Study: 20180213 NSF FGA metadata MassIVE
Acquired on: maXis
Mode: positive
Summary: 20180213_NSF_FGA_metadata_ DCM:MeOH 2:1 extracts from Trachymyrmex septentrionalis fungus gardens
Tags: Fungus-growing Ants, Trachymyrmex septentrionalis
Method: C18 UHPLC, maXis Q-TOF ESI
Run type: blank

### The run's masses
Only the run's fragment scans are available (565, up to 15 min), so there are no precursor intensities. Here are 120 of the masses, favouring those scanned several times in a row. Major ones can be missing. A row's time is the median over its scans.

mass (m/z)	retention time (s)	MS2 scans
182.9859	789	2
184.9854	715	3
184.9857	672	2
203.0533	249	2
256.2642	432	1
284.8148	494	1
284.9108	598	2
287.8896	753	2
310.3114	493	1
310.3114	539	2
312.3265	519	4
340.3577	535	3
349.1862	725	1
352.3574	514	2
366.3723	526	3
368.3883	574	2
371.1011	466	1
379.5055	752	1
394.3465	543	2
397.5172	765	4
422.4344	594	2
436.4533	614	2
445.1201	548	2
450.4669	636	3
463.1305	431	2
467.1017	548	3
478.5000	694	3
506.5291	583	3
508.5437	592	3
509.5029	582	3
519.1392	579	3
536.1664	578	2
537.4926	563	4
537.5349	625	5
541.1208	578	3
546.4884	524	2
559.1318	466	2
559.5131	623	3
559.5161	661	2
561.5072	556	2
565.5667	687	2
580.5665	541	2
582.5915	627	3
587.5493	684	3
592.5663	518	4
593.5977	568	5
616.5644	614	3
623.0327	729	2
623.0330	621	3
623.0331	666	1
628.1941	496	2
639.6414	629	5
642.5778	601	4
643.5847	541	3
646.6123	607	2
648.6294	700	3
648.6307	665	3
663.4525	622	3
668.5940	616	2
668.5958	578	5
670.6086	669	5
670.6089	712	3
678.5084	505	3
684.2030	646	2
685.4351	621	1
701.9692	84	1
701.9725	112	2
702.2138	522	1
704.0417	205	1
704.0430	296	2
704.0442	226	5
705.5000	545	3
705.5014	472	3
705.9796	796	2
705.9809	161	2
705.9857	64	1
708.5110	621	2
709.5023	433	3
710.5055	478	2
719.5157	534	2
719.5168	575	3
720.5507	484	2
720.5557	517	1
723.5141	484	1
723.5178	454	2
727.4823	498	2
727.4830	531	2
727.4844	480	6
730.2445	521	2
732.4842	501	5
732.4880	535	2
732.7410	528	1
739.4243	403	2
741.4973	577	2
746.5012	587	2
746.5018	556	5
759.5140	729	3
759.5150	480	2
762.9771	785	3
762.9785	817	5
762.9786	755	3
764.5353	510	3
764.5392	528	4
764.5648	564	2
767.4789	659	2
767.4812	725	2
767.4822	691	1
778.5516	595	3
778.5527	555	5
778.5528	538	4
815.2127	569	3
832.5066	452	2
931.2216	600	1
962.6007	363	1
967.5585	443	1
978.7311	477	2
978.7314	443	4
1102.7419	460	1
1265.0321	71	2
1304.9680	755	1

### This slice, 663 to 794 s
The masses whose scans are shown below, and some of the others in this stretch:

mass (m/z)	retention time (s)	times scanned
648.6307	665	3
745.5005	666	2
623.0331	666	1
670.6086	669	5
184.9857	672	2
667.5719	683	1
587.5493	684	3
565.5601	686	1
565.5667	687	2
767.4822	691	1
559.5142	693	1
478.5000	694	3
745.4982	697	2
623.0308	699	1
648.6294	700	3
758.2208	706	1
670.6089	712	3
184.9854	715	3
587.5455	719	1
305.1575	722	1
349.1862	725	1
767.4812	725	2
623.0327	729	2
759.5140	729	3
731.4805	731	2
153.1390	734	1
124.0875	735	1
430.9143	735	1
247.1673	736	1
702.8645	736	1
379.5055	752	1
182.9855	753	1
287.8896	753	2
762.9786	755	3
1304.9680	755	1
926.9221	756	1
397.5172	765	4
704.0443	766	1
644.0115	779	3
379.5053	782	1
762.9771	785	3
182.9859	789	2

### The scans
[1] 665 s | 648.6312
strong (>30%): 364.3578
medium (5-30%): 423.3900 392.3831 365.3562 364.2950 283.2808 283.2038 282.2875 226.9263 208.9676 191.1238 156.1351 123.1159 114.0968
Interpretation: Ion formula probably C42H82NO3+. This scan alone may not settle the call.
Peak formulas, by exact mass:
- 123.1159 C9H15+
- 364.3578 C24H46NO+

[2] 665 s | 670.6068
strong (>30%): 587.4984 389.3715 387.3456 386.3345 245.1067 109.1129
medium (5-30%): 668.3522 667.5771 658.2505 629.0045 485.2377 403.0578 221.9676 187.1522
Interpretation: Ion formula probably C42H81NNaO3+. Another ion of the same compound would help confirm this.

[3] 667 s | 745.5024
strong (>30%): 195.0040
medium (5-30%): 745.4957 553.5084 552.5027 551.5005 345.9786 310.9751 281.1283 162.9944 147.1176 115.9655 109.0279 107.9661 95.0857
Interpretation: Ion formula probably C38H75NaO10P+.
Peak formulas, by exact mass:
- 95.0857 C7H11+
- 109.0279 C6H5O2+
- 147.1176 C11H15+
- 745.4957 precursor

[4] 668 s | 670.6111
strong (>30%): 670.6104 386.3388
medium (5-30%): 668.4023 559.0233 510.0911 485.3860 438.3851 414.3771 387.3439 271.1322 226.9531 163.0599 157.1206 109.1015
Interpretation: Ion formula probably C42H81NNaO3+. Another ion of the same compound would help confirm this.
Peak formulas, by exact mass:
- 109.1015 C8H13+
- 157.1206 C9H17O2+
- 386.3388 C24H45NNaO+
- 670.6104 precursor

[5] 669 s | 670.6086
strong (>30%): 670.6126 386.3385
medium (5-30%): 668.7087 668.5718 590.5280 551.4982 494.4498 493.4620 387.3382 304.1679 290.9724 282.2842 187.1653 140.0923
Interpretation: Ion formula probably C42H81NNaO3+. Another ion of the same compound would help confirm this.

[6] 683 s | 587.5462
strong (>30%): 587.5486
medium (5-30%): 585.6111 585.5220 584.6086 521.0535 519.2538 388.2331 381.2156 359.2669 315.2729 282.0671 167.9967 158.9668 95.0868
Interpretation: The ion is C36H72N2NaO2+. Another ion of the same compound would help confirm this.

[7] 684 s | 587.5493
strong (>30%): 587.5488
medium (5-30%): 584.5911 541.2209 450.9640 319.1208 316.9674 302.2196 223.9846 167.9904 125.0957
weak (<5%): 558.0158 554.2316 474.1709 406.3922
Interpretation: Ion formula probably C36H72N2NaO2+. Another ion of the same compound would help confirm this.

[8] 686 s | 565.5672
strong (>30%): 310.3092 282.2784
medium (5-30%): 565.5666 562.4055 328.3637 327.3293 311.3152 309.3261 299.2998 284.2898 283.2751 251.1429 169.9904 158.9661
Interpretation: Ion formula probably C36H73N2O2+.
Peak formulas, by exact mass:
- 282.2784 C18H36NO+
- 283.2751 C17H35N2O+
- 309.3261 C20H41N2+
- 310.3092 C20H40NO+
- 565.5666 precursor
Chance of each structure for C36H72N2O2 [M+H]+:
- N-[2-(hexadecanoylamino)ethyl]octadecanamide, CCCCCCCCCCCCCCCCCC(=O)NCCNC(=O)CCCCCCCCCCCCCCC, p=0.21
- N-[4-(hexadecanoylamino)butyl]hexadecanamide, CCCCCCCCCCCCCCCC(=O)NCCCCNC(=O)CCCCCCCCCCCCCCC, p=0.06
- other, p=0.73

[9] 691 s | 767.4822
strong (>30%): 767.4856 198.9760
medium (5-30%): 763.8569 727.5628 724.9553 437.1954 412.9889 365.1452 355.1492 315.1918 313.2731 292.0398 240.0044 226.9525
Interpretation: Ion formula probably C40H73NaO10P+. This scan alone may not settle the call.

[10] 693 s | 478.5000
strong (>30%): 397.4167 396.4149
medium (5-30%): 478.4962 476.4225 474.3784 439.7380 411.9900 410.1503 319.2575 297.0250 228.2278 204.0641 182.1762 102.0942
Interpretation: Ion formula probably C32H64NO+. This scan alone may not settle the call. Some main peaks are unassigned, so the spectrum may be mixed.

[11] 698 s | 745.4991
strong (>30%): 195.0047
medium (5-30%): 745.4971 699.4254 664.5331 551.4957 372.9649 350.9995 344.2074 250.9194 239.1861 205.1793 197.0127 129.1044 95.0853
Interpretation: C38H75NaO10P+; most likely C38H75O10P as [M+Na]+. No structure assigned. Class: Glycerophospholipids.
Peak formulas, by exact mass:
- 95.0853 C7H11+
- 205.1793 C11H25O3+
- 745.4971 precursor

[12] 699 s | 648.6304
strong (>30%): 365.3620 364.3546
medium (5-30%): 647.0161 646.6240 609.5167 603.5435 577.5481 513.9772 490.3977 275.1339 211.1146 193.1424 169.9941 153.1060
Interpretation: Ion formula probably C42H82NO3+. This scan alone may not settle the call.

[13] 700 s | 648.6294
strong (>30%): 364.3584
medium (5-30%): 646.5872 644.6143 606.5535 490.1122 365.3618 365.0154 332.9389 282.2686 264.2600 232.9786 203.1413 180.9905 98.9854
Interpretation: A weak lead: Cer 42:1;O3, C42H83NO4, [M+H-H2O]+.

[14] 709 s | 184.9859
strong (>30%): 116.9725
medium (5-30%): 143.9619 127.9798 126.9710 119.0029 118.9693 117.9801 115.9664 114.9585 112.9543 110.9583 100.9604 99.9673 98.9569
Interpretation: Reads as inorganic or metal-containing ion.

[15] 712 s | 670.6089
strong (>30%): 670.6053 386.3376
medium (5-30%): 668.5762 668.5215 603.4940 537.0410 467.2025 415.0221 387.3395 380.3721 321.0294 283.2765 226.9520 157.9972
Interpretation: Ion formula probably C42H81NNaO3+. Another ion of the same compound would help confirm this.
Peak formulas, by exact mass:
- 386.3376 C24H45NNaO+
- 670.6053 precursor

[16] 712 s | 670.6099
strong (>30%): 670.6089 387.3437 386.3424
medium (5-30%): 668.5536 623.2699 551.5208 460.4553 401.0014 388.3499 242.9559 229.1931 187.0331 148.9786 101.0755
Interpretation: Ion formula probably C42H81NNaO3+. Another ion of the same compound would help confirm this.

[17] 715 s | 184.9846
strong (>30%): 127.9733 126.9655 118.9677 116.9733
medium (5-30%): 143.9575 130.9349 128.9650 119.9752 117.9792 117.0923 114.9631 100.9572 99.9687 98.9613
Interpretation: Reads as inorganic or metal-containing ion.

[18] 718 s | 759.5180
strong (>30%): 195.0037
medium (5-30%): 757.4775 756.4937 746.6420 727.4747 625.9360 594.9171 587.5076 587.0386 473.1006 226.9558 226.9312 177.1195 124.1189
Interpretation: Ion formula probably C39H77NaO10P+. This scan alone may not settle the call.

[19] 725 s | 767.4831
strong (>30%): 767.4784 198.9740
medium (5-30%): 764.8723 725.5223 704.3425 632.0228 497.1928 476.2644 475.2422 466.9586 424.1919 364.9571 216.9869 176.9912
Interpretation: Ion formula probably C40H73NaO10P+. This scan alone may not settle the call.

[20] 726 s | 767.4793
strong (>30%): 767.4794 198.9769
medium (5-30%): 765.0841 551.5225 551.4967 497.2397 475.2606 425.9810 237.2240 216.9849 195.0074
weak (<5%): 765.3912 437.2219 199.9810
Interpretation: Ion formula probably C40H73NaO10P+.
Peak formulas, by exact mass:
- 198.9769 C5H5NaO5P+
- 216.9849 C5H7NaO6P+
- 475.2606 C25H41NaO5P+
- 767.4794 precursor

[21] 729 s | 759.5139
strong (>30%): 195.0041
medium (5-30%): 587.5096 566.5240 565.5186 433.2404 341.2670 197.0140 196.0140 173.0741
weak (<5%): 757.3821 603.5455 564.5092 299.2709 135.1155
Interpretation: C39H77NaO10P+; most likely C39H77O10P as [M+Na]+. No structure assigned. Class: Glycerophospholipids.
Peak formulas, by exact mass:
- 135.1155 C10H15+
- 603.5455 C36H76O4P+ (loss of C3HNaO6)

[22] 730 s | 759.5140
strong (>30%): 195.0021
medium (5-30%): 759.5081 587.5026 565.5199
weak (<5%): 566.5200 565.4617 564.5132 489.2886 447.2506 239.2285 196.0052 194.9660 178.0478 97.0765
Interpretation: Ion formula probably C39H77NaO10P+.
Peak formulas, by exact mass:
- 195.0021 C3H9NaO6P+
- 759.5081 precursor

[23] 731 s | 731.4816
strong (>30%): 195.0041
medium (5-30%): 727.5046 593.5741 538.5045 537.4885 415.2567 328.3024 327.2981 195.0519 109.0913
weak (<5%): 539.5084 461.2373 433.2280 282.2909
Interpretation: Ion formula probably C37H73NaO10P+.
Peak formulas, by exact mass:
- 433.2280 C19H39NaO7P+

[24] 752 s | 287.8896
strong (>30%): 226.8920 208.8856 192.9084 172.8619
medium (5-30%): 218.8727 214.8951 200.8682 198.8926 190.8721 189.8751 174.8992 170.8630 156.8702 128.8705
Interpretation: Ion formula probably C4H5Cl2KNO5S+. This scan alone may not settle the call.

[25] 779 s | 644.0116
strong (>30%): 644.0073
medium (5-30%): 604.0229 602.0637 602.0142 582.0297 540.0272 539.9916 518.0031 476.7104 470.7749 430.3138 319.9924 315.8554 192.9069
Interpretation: Ion formula probably C23H19BrN9O5S2+.
Peak formulas, by exact mass:
- 192.9069 C3H2BrN2OS+
- 540.0272 C22H19BrN7OS2+ (loss of CN2O4)
- 582.0297 C22H17BrN9O4S+ (loss of CH2OS)
- 644.0073 precursor

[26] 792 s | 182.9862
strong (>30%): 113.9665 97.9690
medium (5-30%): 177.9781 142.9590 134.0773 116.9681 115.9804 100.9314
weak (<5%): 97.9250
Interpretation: Reads as inorganic or metal-containing ion.

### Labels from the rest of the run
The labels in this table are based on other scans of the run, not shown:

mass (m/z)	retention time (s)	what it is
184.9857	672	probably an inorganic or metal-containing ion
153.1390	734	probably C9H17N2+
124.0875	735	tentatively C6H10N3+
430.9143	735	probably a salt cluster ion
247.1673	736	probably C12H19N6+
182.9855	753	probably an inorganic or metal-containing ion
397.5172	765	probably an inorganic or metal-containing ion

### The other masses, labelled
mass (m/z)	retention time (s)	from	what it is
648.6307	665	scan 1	tentatively C42H82NO3+
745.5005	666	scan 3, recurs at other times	tentatively C38H75NaO10P+ (perhaps background, or a peak's tail)
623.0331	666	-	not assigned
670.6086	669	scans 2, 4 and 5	tentatively C42H81NNaO3+
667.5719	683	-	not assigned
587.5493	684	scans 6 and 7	probably C36H72N2NaO2+
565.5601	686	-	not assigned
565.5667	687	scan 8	tentatively C36H73N2O2+
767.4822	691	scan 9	tentatively C40H73NaO10P+
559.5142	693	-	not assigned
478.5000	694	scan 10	tentatively C32H64NO+ (the spectrum may be mixed)
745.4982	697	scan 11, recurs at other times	probably C38H75O10P [M+Na]+ (perhaps background, or a peak's tail)
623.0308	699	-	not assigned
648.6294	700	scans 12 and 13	tentatively Cer 42:1;O3, C42H83NO4 [M+H-H2O]+
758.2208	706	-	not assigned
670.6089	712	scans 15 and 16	tentatively C42H81NNaO3+
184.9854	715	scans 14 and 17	probably an inorganic or metal-containing ion
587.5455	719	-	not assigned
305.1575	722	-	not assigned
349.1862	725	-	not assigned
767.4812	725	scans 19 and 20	tentatively C40H73NaO10P+
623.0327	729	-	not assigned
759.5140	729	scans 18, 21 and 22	probably C39H77O10P [M+Na]+
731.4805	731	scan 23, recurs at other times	tentatively C37H73NaO10P+ (perhaps background, or a peak's tail)
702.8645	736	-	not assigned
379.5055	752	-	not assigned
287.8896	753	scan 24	tentatively C4H5Cl2KNO5S+
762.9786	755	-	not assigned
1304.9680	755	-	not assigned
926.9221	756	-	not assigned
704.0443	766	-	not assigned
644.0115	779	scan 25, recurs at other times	tentatively C23H19BrN9O5S2+ (perhaps background, or a peak's tail)
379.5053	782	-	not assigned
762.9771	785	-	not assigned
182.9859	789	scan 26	probably an inorganic or metal-containing ion